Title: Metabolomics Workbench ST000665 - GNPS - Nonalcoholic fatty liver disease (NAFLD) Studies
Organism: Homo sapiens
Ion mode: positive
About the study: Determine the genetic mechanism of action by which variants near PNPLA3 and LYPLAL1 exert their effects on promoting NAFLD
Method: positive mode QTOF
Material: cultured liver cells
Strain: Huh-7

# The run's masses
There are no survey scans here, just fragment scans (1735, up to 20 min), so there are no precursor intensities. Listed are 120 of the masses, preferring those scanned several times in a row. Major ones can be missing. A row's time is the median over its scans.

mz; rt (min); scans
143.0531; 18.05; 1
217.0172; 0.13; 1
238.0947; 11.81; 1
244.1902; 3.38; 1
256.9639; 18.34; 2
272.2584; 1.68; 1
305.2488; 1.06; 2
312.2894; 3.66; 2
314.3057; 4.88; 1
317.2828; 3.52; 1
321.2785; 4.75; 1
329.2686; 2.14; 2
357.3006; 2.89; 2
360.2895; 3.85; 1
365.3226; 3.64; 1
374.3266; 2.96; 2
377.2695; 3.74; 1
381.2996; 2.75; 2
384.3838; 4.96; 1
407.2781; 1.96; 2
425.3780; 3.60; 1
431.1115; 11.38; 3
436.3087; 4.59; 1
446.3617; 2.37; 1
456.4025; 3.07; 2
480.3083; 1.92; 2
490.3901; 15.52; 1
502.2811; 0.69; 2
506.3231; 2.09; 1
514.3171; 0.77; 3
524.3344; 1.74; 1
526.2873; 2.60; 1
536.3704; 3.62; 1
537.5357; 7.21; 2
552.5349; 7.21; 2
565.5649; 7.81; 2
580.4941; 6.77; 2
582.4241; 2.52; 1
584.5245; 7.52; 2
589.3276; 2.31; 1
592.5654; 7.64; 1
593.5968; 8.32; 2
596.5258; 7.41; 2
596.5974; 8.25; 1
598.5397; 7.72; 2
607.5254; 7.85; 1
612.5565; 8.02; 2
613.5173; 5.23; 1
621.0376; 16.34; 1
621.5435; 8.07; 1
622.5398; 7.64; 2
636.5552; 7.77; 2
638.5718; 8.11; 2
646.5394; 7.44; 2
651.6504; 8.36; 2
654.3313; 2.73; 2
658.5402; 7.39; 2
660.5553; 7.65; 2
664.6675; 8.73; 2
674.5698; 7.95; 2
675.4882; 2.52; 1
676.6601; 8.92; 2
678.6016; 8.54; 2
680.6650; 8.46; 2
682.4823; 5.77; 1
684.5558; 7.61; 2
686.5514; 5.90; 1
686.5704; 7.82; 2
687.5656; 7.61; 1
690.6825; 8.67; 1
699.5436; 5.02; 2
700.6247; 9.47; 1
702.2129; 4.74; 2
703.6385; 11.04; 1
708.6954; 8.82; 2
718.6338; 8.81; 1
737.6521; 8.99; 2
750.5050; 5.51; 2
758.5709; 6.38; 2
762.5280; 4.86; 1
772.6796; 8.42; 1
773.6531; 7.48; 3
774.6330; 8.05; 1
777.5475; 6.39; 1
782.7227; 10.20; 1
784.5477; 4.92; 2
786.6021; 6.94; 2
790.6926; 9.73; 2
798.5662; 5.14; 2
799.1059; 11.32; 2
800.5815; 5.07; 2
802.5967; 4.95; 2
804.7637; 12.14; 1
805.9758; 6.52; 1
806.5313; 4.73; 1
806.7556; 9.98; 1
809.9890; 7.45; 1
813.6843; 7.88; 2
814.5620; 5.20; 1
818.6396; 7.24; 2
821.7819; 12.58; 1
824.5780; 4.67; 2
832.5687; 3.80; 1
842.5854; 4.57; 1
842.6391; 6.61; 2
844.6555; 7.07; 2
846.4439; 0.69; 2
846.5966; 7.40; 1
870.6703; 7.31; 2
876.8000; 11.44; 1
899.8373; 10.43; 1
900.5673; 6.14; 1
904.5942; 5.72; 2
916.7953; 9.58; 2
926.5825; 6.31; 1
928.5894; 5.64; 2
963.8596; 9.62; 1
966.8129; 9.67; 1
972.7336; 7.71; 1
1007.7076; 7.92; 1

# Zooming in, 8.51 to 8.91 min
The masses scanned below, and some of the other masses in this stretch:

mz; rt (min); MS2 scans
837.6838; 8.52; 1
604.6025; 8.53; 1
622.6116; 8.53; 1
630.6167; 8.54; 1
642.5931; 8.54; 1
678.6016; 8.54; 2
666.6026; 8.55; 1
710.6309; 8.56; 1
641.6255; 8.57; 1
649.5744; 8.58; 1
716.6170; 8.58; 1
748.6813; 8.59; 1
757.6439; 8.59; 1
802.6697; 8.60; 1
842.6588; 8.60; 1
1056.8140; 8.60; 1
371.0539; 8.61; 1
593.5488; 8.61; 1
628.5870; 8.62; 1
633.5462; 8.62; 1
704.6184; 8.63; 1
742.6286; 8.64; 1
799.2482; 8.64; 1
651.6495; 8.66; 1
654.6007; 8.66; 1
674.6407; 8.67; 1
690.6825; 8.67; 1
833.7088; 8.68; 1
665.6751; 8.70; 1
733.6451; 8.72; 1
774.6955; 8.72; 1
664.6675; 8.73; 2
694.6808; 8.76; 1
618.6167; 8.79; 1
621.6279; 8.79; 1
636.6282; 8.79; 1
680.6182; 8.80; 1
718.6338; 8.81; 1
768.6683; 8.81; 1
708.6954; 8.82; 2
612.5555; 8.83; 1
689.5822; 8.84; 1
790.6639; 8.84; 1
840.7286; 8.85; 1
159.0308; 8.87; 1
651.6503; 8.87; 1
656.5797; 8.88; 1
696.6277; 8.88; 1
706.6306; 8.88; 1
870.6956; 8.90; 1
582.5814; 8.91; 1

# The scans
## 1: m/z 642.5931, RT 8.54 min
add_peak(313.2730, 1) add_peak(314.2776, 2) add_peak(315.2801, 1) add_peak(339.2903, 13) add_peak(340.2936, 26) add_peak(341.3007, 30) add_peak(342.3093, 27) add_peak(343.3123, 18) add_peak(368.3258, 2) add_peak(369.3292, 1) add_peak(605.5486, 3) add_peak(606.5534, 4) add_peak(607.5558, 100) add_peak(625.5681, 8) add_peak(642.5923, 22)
Tentative composition C39H78NO5+. What was isolated is the M+2 isotope of that ion. (p = 0.83)

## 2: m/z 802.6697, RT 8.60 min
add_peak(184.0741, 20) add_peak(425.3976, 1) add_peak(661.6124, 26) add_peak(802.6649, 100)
Likely the lipid PC O-38:1 (C46H92NO7P, [M+H]+). This scan alone may not settle the call. (p = 0.74).
Fragment ions: m/z 184.0741 C5H15NO4P+ | m/z 661.6124 C43H81O4+ | m/z 802.6649 C46H93NO7P+ (precursor)

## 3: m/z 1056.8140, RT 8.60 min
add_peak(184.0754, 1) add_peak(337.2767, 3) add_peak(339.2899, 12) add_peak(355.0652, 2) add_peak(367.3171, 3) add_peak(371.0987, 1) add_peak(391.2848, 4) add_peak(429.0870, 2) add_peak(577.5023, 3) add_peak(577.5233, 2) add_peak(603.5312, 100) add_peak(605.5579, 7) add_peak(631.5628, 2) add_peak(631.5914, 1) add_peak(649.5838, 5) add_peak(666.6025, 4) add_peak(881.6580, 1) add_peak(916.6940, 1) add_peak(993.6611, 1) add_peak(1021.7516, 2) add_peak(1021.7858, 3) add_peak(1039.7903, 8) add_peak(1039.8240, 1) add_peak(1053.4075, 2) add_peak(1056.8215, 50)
Tentative composition C60H115NO11P+. (p = 0.62).
Fragment ions: m/z 339.2899 C21H39O3+ | m/z 391.2848 C24H39O4+ | m/z 666.6025 C41H80NO5+ | m/z 1039.7903 C60H112O11P+ (loss of NH3) | m/z 1056.8215 C60H115NO11P+ (precursor)
Ranked candidates for C60H111O11P [M+NH4]+: CCCCCCCCC=CCCCCCCCC(=O)OCC(O)COP(=O)(O)OCC(COC(=O)CCCCCCCC=CCCCCCCCC)OC(=O)CCCCCCCC=CCCCCCCCC (0.09) | CCCCCCCCC=CCCCCCCCC(=O)OCC(COP(=O)(O)OCC(CO)OC(=O)CCCCCCCC=CCCCCCCCC)OC(=O)CCCCCCCC=CCCCCCCCC (0.06) | not listed (0.85)

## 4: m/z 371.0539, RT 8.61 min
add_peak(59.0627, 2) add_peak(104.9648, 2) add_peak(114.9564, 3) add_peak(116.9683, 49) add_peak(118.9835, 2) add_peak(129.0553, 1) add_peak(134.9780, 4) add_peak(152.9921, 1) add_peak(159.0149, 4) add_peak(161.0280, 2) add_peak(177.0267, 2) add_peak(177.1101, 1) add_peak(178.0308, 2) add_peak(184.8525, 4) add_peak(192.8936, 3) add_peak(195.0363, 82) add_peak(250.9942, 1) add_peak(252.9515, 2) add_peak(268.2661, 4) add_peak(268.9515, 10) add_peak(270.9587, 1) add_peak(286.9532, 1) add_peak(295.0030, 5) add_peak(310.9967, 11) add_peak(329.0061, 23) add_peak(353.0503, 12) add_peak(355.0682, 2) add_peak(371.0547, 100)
Reads as metal adduct ion. (p = 0.78)

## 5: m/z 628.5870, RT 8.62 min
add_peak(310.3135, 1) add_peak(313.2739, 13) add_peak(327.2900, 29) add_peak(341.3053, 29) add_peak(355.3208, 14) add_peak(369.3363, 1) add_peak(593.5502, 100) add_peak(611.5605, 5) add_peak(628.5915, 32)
[M+NH4]+ of DG 35:0, C38H74O5 (rule-based lipid annotation).
Fragment ions: m/z 313.2739 C19H37O3+ | m/z 327.2900 C20H39O3+ | m/z 341.3053 C21H41O3+ | m/z 355.3208 C22H43O3+ | m/z 593.5502 C38H73O4+ (loss of H2O + NH3) | m/z 611.5605 C38H75O5+ (loss of NH3) | m/z 628.5915 C38H78NO5+ (precursor)

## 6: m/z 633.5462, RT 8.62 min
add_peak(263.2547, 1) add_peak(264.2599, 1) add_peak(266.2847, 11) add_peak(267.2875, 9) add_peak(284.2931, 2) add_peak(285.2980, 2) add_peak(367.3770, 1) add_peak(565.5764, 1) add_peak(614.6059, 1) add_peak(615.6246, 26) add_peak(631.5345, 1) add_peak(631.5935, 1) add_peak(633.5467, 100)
Appears at about the same time as scan 5, and the two masses fit one molecule, C38H74O5, as [M+NH4]+ there and [M+Na]+ here. The ion is then C38H74NaO5+.

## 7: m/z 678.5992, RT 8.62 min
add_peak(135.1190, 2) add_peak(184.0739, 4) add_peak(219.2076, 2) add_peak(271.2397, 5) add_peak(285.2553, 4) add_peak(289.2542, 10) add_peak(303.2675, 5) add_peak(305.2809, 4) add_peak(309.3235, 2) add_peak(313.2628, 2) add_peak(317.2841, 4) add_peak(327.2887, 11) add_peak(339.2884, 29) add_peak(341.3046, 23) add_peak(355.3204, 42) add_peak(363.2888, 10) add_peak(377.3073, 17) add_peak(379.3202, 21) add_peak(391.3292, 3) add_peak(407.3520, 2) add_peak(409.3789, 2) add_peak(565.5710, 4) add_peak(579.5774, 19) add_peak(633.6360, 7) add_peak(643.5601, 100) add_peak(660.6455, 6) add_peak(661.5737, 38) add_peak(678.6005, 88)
Composition C42H80NO5+; not identified further. (p = 1.00). Likely class: Glycerolipids.
Fragment ions: m/z 289.2542 C20H33O+ | m/z 303.2675 C21H35O+ | m/z 327.2887 C20H39O3+ | m/z 339.2884 C21H39O3+ | m/z 341.3046 C21H41O3+ | m/z 355.3204 C22H43O3+ | m/z 363.2888 C23H39O3+ | m/z 377.3073 C24H41O3+ | m/z 379.3202 C24H43O3+ | m/z 565.5710 C41H73+ | m/z 579.5774 C41H73N+• | m/z 661.5737 C42H77O5+ (loss of NH3) | m/z 678.6005 C42H80NO5+ (precursor)

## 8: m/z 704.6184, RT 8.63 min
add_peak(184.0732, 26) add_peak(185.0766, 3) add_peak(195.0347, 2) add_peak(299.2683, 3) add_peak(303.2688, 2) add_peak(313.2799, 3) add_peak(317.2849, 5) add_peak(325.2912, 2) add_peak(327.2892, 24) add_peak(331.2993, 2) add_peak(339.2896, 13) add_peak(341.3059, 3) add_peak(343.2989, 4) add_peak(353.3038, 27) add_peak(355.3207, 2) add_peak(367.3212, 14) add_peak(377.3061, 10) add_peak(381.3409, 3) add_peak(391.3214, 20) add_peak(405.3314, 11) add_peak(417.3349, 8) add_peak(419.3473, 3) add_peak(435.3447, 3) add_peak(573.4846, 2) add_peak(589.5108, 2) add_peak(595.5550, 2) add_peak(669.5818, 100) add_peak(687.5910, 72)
[M+NH4]+ of DG 41:4, C44H78O5 (rule-based lipid annotation).
Fragment ions: m/z 317.2849 C22H37O+ | m/z 327.2892 C20H39O3+ | m/z 339.2896 C21H39O3+ | m/z 353.3038 C22H41O3+ | m/z 367.3212 C23H43O3+ | m/z 377.3061 C24H41O3+ | m/z 391.3214 C25H43O3+ | m/z 417.3349 C27H45O3+ | m/z 669.5818 C44H77O4+ (loss of H2O + NH3) | m/z 687.5910 C44H79O5+ (loss of NH3)

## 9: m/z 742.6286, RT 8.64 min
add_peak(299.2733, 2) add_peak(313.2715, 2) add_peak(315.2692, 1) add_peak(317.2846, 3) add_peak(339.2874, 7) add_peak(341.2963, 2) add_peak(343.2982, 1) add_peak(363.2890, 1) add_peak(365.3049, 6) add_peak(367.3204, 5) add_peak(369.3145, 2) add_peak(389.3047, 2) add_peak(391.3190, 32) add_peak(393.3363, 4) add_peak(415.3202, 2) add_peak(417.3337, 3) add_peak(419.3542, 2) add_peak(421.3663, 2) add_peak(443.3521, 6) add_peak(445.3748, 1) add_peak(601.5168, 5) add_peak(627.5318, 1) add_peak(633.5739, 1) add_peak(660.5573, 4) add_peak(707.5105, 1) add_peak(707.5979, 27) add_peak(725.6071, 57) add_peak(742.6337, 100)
Tentative composition C47H84NO5+.
Fragment ions: m/z 299.2733 C22H35+ | m/z 317.2846 C22H37O+ | m/z 365.3049 C23H41O3+ | m/z 367.3204 C23H43O3+ | m/z 391.3190 C25H43O3+ | m/z 393.3363 C25H45O3+ | m/z 443.3521 C29H47O3+ | m/z 601.5168 C39H69O4+ (loss of C8H15NO) | m/z 660.5573 C41H74NO5+ (loss of C6H10) | m/z 707.5979 C47H79O4+ (loss of H2O + NH3) | m/z 725.6071 C47H81O5+ (loss of NH3) | m/z 742.6337 C47H84NO5+ (precursor)

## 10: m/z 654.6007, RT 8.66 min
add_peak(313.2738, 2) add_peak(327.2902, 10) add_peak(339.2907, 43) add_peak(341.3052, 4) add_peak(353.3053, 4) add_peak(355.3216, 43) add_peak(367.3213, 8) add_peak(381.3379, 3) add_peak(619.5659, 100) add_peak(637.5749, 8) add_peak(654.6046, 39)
Fragments are those of a diacylglycerol. Mass fits DG 18:1_19:0, C40H76O5, as [M+NH4]+.
Fragment ions: m/z 327.2902 C20H39O3+ | m/z 339.2907 C21H39O3+ | m/z 341.3052 C21H41O3+ | m/z 355.3216 C22H43O3+ | m/z 367.3213 C23H43O3+ | m/z 619.5659 C40H75O4+ (loss of H2O + NH3) | m/z 637.5749 C40H77O5+ (loss of NH3) | m/z 654.6046 C40H80NO5+ (precursor)

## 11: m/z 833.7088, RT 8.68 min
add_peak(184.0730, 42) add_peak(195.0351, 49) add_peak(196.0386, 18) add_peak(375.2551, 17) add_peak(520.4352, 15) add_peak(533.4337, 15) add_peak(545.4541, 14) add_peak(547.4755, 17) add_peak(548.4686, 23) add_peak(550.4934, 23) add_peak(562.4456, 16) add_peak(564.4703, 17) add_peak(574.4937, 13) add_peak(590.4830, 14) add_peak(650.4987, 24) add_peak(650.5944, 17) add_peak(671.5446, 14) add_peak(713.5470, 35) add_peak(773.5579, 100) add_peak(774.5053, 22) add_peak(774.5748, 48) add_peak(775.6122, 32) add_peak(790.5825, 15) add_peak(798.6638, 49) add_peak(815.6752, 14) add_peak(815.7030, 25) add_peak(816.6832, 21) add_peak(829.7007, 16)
Tentative composition C47H98N2O7P+.

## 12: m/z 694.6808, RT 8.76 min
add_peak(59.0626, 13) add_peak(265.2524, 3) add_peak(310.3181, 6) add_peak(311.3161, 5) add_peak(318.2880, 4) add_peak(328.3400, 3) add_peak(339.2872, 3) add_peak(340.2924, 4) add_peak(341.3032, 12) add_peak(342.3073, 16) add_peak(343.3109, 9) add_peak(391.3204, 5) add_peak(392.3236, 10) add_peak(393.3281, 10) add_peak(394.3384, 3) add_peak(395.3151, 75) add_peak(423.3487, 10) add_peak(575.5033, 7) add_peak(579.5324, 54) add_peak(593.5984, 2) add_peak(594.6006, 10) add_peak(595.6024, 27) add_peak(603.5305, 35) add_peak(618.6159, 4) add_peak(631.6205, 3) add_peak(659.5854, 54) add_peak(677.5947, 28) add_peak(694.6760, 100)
Reads as inorganic or metal-containing ion. This scan alone may not settle the call. (p = 0.78)

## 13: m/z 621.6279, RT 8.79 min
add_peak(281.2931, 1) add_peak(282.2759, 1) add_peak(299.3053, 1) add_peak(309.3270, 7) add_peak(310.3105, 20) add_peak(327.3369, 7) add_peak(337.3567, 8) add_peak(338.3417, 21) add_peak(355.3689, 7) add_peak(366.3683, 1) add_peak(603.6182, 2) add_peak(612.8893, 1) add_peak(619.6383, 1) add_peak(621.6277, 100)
Likely formula C40H80N2O2 ([M+H]+, ion C40H81N2O2+). (p = 0.99).
Fragment ions: m/z 309.3270 C20H41N2+ | m/z 310.3105 C20H40NO+ | m/z 327.3369 C20H43N2O+ | m/z 337.3567 C22H45N2+ | m/z 338.3417 C22H44NO+ | m/z 355.3689 C22H47N2O+ | m/z 603.6182 C40H79N2O+ (loss of H2O) | m/z 621.6277 C40H81N2O2+ (precursor)
Ranked candidates for C40H80N2O2 [M+H]+: CCCCCCCCCCCCCCCCCCCC(=O)NCCNC(=O)CCCCCCCCCCCCCCCCC (in silico) (0.21) | not listed (0.79)

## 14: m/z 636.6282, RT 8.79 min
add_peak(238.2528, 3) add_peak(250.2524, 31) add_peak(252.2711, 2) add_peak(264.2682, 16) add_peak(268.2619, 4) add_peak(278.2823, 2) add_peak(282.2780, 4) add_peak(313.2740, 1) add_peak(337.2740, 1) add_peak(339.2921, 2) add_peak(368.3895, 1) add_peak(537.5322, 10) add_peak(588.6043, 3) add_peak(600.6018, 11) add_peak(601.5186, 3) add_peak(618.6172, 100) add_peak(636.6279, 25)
Tentatively the lipid Cer 41:1;O2 (C41H81NO3, [M+H]+). (p = 0.54).
Fragment ions: m/z 250.2524 C17H32N+ | m/z 264.2682 C18H34N+ | m/z 282.2780 C18H36NO+ | m/z 618.6172 C41H80NO2+ (loss of H2O) | m/z 636.6279 C41H82NO3+ (precursor)

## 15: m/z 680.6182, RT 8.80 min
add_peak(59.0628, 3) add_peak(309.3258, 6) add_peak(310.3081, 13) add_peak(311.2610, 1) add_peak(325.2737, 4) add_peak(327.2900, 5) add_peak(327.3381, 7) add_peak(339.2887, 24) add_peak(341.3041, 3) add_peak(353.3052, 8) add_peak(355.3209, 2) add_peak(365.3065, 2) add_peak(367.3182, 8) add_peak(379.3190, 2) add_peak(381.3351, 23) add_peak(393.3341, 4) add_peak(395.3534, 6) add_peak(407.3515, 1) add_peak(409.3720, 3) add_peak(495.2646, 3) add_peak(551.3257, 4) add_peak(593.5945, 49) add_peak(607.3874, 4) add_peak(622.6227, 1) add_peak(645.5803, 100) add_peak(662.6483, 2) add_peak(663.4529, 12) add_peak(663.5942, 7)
The fragments point to diacylglycerol: DG 18:1_21:1, C42H78O5, [M+NH4]+.
Fragment ions: m/z 325.2737 C20H37O3+ | m/z 327.2900 C20H39O3+ | m/z 339.2887 C21H39O3+ | m/z 353.3052 C22H41O3+ | m/z 381.3351 C24H45O3+ | m/z 395.3534 C25H47O3+ | m/z 645.5803 C42H77O4+ (loss of H2O + NH3) | m/z 663.5942 C42H79O5+ (loss of NH3)

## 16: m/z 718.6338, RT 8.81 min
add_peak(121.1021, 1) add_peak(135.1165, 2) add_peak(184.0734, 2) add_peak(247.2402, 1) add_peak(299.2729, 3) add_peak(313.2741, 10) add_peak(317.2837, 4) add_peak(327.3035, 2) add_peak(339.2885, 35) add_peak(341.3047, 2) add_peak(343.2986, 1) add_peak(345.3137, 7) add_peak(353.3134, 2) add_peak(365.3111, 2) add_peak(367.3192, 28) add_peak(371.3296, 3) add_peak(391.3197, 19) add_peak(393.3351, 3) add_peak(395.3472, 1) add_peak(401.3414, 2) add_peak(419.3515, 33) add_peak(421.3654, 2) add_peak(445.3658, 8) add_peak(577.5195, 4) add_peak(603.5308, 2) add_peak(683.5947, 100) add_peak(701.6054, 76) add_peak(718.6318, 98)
Lipid: DG 42:4 (C45H80O5, [M+NH4]+).
Fragment ions: m/z 313.2741 C19H37O3+ | m/z 317.2837 C22H37O+ | m/z 339.2885 C21H39O3+ | m/z 345.3137 C24H41O+ | m/z 367.3192 C23H43O3+ | m/z 391.3197 C25H43O3+ | m/z 419.3515 C27H47O3+ | m/z 445.3658 C29H49O3+ | m/z 577.5195 C37H69O4+ (loss of C8H15NO) | m/z 683.5947 C45H79O4+ (loss of H2O + NH3) | m/z 701.6054 C45H81O5+ (loss of NH3) | m/z 718.6318 C45H84NO5+ (precursor)

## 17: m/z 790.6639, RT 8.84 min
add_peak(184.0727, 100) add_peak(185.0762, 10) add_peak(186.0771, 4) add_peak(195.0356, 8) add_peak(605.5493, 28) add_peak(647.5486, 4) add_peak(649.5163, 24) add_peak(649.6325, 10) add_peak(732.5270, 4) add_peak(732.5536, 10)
[M+H]+ of PC O-37:0, C45H92NO7P (rule-based lipid annotation).
Fragment ions: m/z 184.0727 C5H15NO4P+ | m/z 649.5163 C36H74O7P+ (loss of C9H19N)

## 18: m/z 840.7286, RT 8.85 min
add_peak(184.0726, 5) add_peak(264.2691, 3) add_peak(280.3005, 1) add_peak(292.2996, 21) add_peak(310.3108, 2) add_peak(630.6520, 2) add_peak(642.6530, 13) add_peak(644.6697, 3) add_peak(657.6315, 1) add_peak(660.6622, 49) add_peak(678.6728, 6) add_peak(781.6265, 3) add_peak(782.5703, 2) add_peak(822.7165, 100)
Likely formula C50H97NO8 ([M+H]+, ion C50H98NO8+). (p = 0.98). Likely class: Sphingolipids.
Fragment ions: m/z 292.2996 C20H38N+ | m/z 642.6530 C44H84NO+ (loss of C6H14O7) | m/z 660.6622 C44H86NO2+ (loss of C6H12O6) | m/z 678.6728 C44H88NO3+ (loss of C6H10O5) | m/z 822.7165 C50H96NO7+ (loss of H2O)

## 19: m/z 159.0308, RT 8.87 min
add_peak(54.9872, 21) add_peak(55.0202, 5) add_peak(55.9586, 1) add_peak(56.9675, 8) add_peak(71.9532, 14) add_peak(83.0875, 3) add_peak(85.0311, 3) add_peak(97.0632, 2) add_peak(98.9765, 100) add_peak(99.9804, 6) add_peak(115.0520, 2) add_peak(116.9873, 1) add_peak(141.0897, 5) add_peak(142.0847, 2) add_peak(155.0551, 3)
Reads as inorganic or metal-containing ion. (p = 0.80)

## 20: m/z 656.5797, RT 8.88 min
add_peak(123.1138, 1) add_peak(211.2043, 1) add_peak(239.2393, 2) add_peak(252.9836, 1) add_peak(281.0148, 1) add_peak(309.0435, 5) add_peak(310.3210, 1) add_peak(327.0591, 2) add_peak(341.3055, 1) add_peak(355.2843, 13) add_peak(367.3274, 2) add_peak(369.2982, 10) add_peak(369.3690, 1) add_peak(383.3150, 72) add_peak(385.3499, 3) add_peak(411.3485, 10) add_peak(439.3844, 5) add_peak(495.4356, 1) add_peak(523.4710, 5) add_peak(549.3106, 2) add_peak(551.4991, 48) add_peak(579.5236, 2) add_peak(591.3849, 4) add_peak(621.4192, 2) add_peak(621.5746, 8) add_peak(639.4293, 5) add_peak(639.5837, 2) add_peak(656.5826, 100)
triacylglycerol; TG 36:0; C39H74O6; [M+NH4]+.
Fragment ions: m/z 355.2843 C21H39O4+ | m/z 369.2982 C22H41O4+ | m/z 383.3150 C23H43O4+ | m/z 411.3485 C25H47O4+ | m/z 523.4710 C33H63O4+ (loss of C6H15NO2) | m/z 656.5826 C39H78NO6+ (precursor)

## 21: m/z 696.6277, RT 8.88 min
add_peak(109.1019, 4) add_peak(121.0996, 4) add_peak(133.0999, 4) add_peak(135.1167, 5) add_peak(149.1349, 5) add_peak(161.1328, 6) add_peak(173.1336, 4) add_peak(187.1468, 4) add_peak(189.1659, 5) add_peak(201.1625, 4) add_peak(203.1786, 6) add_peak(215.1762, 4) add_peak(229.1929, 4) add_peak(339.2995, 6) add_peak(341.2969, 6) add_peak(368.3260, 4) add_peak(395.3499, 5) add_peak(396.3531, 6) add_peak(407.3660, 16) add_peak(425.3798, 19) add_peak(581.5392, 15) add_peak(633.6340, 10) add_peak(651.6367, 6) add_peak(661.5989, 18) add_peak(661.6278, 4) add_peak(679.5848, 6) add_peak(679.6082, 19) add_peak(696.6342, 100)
Fragments with one fitting formula: 173.1336 C13H17+, 161.1328 C12H17+, 135.1167 C10H15+, 109.1019 C8H13+.

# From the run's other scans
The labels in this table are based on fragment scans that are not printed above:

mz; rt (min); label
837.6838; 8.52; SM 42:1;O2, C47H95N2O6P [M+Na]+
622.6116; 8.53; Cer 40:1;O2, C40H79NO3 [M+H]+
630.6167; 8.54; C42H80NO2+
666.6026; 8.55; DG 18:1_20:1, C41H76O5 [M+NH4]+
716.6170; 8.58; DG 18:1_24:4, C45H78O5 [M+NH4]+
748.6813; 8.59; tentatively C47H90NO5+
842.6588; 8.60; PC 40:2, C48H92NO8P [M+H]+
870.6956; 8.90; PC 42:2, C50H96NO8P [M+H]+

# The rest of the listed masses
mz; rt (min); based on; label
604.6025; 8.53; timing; probably [M+H-H2O]+ of the molecule that gives 622.6116 (Cer 40:1;O2)
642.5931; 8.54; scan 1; perhaps an isotope peak of C39H78NO5+
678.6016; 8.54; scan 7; C42H80NO5+
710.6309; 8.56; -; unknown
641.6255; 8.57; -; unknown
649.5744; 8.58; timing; probably [M+H]+ of the molecule that gives 666.6026 (DG 18:1_20:1)
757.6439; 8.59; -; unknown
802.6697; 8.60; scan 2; likely PC O-38:1, C46H92NO7P [M+H]+
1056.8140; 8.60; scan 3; tentatively C60H115NO11P+
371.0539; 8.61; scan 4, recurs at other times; probably a metal adduct ion (perhaps background, or a peak's tail)
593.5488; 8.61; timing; probably [M+H-H2O]+ of the molecule that gives 628.5870 (DG 35:0)
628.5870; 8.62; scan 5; DG 35:0, C38H74O5 [M+NH4]+
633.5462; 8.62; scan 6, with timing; probably [M+Na]+ of the molecule that gives 628.5870 (DG 35:0)
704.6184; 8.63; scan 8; DG 41:4, C44H78O5 [M+NH4]+
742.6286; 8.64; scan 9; tentatively C47H84NO5+
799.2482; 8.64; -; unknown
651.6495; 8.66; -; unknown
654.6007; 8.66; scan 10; DG 18:1_19:0, C40H76O5 [M+NH4]+
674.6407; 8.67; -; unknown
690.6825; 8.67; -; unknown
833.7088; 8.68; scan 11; tentatively C47H98N2O7P+
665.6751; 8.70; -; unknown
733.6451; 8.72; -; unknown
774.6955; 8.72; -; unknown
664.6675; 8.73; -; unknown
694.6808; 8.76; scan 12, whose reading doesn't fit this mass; unknown
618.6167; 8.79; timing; probably [M+H-H2O]+ of the molecule that gives 636.6282 (tentatively Cer 41:1;O2)
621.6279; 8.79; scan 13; probably C40H80N2O2 [M+H]+
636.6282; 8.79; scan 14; tentatively Cer 41:1;O2, C41H81NO3 [M+H]+
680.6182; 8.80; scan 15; DG 18:1_21:1, C42H78O5 [M+NH4]+
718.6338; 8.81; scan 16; DG 42:4, C45H80O5 [M+NH4]+
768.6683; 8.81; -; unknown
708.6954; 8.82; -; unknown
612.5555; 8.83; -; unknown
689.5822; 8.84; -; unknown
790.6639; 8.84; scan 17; PC O-37:0, C45H92NO7P [M+H]+
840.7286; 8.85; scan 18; probably C50H97NO8 [M+H]+
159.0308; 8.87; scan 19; probably an inorganic or metal-containing ion
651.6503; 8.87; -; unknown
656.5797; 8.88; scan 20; TG 36:0, C39H74O6 [M+NH4]+
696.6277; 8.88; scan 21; unknown
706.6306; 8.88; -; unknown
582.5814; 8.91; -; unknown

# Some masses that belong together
- At 8.53 min, 2 masses probably come from one molecule, Cer 40:1;O2 (C40H79NO3): 622.6116 [M+H]+ and 604.6025 [M+H-H2O]+.
- At 8.55 min, 2 masses probably come from one molecule, DG 18:1_20:1 (C41H76O5): 666.6026 [M+NH4]+ and 649.5744 [M+H]+.
- At 8.62 min, 3 masses probably come from one molecule, DG 35:0 (C38H74O5): 628.5870 [M+NH4]+, 633.5462 [M+Na]+ and 593.5488 [M+H-H2O]+.
- At 8.79 min, 2 masses probably come from one molecule, tentatively Cer 41:1;O2 (C41H81NO3): 636.6282 [M+H]+ and 618.6167 [M+H-H2O]+.